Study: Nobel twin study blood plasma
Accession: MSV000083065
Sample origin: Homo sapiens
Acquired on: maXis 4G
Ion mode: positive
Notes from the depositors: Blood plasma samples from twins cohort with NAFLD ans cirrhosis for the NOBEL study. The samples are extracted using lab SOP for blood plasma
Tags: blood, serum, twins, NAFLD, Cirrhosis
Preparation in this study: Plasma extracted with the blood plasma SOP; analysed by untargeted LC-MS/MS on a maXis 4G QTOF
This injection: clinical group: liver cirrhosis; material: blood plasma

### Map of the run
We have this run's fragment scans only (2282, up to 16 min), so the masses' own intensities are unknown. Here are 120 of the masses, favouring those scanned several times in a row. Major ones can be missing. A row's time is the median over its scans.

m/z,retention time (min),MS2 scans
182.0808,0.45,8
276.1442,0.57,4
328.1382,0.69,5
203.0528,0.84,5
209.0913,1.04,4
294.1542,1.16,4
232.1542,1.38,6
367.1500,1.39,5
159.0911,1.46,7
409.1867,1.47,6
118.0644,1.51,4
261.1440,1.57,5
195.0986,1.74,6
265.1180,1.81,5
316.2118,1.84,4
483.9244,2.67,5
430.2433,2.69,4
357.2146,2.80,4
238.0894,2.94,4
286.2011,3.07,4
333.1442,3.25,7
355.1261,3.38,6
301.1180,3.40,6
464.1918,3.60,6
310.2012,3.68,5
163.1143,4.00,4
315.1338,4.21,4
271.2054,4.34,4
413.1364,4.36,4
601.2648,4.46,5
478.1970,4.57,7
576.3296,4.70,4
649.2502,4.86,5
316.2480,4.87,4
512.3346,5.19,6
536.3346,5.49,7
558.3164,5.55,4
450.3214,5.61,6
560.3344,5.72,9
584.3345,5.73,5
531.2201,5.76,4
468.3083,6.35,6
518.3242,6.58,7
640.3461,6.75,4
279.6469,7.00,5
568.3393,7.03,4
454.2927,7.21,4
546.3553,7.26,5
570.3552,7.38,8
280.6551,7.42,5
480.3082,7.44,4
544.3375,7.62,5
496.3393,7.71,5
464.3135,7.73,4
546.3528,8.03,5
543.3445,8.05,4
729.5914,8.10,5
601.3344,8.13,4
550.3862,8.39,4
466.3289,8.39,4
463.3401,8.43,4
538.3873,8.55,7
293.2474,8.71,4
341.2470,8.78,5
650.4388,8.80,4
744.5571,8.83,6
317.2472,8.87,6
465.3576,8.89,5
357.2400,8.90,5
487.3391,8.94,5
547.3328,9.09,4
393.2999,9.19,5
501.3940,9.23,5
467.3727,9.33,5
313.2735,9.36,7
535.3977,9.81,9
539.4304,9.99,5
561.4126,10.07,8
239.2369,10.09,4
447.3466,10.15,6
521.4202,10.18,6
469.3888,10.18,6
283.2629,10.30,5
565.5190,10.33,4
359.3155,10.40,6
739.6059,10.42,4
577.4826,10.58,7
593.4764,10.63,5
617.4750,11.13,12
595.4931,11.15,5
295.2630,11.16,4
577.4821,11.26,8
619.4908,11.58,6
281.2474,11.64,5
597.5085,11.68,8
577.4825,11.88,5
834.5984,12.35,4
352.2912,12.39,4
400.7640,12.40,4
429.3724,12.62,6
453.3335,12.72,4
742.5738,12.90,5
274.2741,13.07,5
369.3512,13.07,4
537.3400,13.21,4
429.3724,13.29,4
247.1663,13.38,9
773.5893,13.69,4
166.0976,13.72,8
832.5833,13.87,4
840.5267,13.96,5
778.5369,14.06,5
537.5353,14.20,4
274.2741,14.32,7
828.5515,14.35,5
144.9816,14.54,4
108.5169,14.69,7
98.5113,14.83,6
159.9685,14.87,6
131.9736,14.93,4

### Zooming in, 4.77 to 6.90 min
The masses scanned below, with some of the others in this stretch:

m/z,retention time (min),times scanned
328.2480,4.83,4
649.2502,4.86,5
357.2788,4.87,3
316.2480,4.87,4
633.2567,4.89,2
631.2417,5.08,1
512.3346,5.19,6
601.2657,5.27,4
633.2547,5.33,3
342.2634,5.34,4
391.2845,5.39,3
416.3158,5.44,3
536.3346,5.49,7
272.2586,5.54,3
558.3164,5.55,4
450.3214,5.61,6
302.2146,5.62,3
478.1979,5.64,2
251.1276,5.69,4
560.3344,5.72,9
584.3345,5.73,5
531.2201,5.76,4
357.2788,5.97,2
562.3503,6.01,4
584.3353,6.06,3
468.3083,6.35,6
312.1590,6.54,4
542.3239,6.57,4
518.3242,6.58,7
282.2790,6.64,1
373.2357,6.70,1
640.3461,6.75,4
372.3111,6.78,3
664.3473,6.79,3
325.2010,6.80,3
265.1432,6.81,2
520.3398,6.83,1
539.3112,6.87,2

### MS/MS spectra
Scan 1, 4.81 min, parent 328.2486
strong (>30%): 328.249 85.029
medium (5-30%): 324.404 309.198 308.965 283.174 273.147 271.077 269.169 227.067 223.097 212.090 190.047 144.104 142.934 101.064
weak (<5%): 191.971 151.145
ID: The ion is C18H34NO4+.
Peak assignments:
  85.029 = C4H5O2+
  328.249 = C18H34NO4+ (precursor)

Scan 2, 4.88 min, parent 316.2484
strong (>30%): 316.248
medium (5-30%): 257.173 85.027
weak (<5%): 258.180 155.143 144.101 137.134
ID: acylcarnitine; CAR 10:0; C17H33NO4; [M+H]+. The spectrum gives chain length, not branching or attachment site.
Peak assignments:
  85.027 = C4H5O2+
  144.101 = C7H14NO2+
  155.143 = C10H19O+
  257.173 = C14H25O4+ (C3H9N lost)
  316.248 = C17H34NO4+ (precursor)

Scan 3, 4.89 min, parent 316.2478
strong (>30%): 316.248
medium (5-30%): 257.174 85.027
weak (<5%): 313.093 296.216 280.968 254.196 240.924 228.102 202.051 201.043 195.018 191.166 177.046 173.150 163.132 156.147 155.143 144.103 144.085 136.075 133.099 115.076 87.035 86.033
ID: Level 3: CAR 10:0 | C17H33NO4 | [M+H]+.
Peak assignments:
  85.027 = C4H5O2+
  257.174 = C14H25O4+ (C3H9N lost)
  316.248 = C17H34NO4+ (precursor)

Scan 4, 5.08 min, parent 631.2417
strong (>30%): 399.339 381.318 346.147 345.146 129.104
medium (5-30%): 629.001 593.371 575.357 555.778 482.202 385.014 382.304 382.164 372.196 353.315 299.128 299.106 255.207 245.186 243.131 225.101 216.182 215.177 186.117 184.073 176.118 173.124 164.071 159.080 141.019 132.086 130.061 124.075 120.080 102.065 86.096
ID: Small ions: 124.075 C7H10NO+, 120.080 C8H10N+, 102.065 C3H8N3O+, 86.096 C5H12N+. Commonly read as 120.080 (phenylalanine immonium), though other structures fit.

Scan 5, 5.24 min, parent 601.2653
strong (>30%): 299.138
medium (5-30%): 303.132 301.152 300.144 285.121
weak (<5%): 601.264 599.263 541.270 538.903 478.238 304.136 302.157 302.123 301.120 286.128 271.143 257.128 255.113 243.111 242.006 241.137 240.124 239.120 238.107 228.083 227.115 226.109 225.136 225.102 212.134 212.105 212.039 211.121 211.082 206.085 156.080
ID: The ion is C33H37N4O7+. Class: Tetrapyrroles and derivatives.
Peak assignments:
  225.102 = C14H13N2O+
  243.111 = C14H15N2O2+
  285.121 = C16H17N2O3+
  299.138 = C17H19N2O3+
  301.152 = C17H21N2O3+
  303.132 = C16H19N2O4+
  601.264 = C33H37N4O7+ (precursor)

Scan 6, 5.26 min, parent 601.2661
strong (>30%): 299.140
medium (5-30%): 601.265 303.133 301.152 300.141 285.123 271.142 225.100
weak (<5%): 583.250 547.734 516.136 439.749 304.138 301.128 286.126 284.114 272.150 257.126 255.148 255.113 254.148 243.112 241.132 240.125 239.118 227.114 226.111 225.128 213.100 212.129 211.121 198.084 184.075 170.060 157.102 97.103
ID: The ion is C33H37N4O7+. Class: Tetrapyrroles and derivatives.
Peak assignments:
  239.118 = C15H15N2O+
  243.112 = C14H15N2O2+
  271.142 = C16H19N2O2+
  285.123 = C16H17N2O3+
  299.140 = C20H17N3+•
  301.152 = C17H21N2O3+
  303.133 = C16H19N2O4+
  601.265 = C33H37N4O7+ (precursor)

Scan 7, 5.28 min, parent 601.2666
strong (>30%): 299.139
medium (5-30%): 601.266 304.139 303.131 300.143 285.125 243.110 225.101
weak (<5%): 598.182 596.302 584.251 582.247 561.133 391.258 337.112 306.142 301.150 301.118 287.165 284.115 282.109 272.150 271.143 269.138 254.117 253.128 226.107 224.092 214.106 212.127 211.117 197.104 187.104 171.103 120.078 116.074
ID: The ion is C33H37N4O7+. Class: Tetrapyrroles and derivatives.
Peak assignments:
  211.117 = C8H19O6+
  212.127 = C11H18NO3+
  225.101 = C14H13N2O+
  271.143 = C16H19N2O2+
  285.125 = C21H17O+
  299.139 = C20H17N3+•
  301.150 = C12H21N4O5+
  303.131 = C16H19N2O4+
  304.139 = C13H22NO7+
  601.266 = C33H37N4O7+ (precursor)

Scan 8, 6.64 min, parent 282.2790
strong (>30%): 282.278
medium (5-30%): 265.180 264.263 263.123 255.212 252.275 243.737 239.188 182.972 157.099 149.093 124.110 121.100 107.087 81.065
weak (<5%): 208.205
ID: C18H36NO+; most likely C18H35NO as [M+H]+. No structure assigned.

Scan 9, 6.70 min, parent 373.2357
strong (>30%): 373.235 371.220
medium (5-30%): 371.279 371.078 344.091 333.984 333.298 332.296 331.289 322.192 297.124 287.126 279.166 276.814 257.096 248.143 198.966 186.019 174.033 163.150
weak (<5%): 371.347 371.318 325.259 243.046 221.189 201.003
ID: Ion formula probably C21H34NaO4+. A better scan would help confirm this.

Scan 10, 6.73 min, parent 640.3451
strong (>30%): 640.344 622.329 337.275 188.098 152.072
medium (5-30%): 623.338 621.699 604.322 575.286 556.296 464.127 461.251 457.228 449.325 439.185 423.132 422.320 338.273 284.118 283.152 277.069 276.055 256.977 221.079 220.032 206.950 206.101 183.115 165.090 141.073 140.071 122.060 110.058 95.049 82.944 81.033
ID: Ion formula probably C29H55NO12P+. A better scan would help confirm this.
Structure candidates for C29H54NO12P [M+H]+, most likely first:
  Hexosyl LPE 18:2, CCCCCC=CCC=CCCCCCCCC(=O)OC(CO)COP(=O)(O)OCCNC1OC(CO)C(O)C(O)C1O 0.14
  CCCCCC=CCC=CCCCCCCCC(=O)OC(CO)COP(=O)(O)OCCNCC1(O)OCC(O)C(O)C1O 0.12
  CCCCCC=CCC=CCCCCCCCC(=O)OCC(O)COP(=O)(O)OCCNCC1(O)OCC(O)C(O)C1O 0.08
  not listed 0.66
Peak assignments:
  81.033 = C5H5O+
  95.049 = C6H7O+
  122.060 = C7H8NO+
  165.090 = C10H13O2+
  183.115 = C14H15+
  206.101 = C8H16NO5+
  277.069 = C14H13O6+
  283.152 = C15H23O5+
  337.275 = C24H35N+•
  449.325 = C27H45O5+
  604.322 = C29H51NO10P+ (2 H2O lost)
  623.338 = C29H54NO11P+•
  640.344 = C29H55NO12P+ (precursor)

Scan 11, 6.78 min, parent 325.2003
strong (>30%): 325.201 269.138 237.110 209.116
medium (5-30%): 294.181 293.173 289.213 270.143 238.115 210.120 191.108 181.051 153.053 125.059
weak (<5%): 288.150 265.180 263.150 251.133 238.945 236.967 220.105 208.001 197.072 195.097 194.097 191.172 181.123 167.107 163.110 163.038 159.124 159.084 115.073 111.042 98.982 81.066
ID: Ion formula probably C18H29O5+. A better scan would help confirm this.
Peak assignments:
  125.059 = C7H9O2+
  163.038 = C9H7O3+
  163.110 = C11H15O+
  209.116 = C12H17O3+
  269.138 = C14H21O5+ (C4H8 lost)
  293.173 = C17H25O4+ (CH4O lost)
  325.201 = C18H29O5+ (precursor)

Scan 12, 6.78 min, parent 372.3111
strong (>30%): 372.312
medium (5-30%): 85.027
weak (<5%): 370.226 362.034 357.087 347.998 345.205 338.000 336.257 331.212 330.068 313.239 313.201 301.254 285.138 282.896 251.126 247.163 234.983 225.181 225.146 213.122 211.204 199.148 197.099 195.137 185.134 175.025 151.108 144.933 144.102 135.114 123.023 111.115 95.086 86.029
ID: The ion is C21H42NO4+.

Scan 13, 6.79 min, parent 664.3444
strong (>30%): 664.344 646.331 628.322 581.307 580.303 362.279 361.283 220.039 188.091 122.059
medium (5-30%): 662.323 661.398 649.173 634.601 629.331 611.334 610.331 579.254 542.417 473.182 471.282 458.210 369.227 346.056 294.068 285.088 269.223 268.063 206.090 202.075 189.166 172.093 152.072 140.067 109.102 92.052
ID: Ion formula probably C31H55NO12P+. A better scan would help confirm this.
Peak assignments:
  122.059 = C7H8NO+
  188.091 = C8H14NO4+
  285.088 = C13H18O5P+
  346.056 = C16H12NO8+
  362.279 = C19H41NO3P+
  369.227 = C20H33O6+
  471.282 = C24H41NO8+•
  579.254 = C26H44O12P+ (C5H11N lost)
  580.303 = C30H47NO8P+
  610.331 = C28H53NO11P+ (C3H2O lost)
  628.322 = C31H51NO10P+ (2 H2O lost)
  629.331 = C31H52NO10P+•
  646.331 = C31H53NO11P+ (H2O lost)
  664.344 = C31H55NO12P+ (precursor)

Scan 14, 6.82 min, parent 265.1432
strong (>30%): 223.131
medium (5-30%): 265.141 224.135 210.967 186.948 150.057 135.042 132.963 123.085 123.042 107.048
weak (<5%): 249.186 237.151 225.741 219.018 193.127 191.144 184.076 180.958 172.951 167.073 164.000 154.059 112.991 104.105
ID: Ion formula probably C15H21O4+. A better scan would help confirm this.
Peak assignments:
  107.048 = C7H7O+
  223.131 = C13H19O3+ (C2H2O lost)
  265.141 = C15H21O4+ (precursor)

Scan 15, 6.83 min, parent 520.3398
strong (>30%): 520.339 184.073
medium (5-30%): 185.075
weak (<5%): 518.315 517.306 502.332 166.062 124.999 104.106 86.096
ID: C26H51NO7P+; most likely C26H50NO7P as [M+H]+. No structure assigned. Class: Glycerophospholipids.
Peak assignments:
  184.073 = C5H15NO4P+
  520.339 = C26H51NO7P+ (precursor)

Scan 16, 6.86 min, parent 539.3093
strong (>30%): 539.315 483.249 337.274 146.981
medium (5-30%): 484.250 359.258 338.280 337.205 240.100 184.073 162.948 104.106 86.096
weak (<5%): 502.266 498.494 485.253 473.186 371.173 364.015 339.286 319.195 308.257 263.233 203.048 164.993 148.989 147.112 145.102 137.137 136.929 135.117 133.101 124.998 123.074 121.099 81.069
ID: Small ions: 104.106 C5H14NO+, 86.096 C5H12N+.

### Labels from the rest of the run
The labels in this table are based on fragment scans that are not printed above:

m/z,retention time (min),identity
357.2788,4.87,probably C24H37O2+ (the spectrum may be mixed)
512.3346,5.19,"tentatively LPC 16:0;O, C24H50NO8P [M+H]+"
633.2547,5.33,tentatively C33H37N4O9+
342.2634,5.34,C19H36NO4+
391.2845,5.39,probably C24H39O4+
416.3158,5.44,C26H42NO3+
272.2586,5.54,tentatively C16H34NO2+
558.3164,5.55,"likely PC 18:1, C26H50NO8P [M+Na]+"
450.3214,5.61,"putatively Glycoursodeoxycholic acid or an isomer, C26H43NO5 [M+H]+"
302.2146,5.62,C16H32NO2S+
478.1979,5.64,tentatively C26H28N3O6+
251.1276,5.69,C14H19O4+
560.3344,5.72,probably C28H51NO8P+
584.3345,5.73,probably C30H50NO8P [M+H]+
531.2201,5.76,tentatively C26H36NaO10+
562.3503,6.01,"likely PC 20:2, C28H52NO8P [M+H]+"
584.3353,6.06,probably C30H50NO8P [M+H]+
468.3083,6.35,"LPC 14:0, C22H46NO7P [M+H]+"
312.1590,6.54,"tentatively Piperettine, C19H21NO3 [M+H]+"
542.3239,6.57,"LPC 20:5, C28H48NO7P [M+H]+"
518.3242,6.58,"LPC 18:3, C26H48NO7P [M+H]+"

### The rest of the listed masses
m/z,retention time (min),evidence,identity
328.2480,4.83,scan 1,C18H34NO4+
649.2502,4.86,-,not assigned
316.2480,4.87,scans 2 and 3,"CAR 10:0, C17H33NO4 [M+H]+"
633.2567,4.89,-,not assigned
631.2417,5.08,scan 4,not assigned
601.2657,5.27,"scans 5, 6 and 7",C33H37N4O7+
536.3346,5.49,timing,probably [M+H]+ of the molecule that gives 558.3164 (likely PC 18:1)
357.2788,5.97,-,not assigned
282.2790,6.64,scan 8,probably C18H35NO [M+H]+
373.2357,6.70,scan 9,tentatively C21H34NaO4+
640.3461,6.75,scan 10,tentatively C29H55NO12P+
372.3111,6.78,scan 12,probably C21H42NO4+
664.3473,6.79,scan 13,tentatively C31H55NO12P+
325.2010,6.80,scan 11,tentatively C18H29O5+
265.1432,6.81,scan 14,tentatively C15H21O4+
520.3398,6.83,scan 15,probably C26H50NO7P [M+H]+
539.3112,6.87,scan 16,not assigned

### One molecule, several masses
- At 5.55 min, 2 masses probably come from one molecule, likely PC 18:1 (C26H50NO8P): 558.3164 [M+Na]+ and 536.3346 [M+H]+.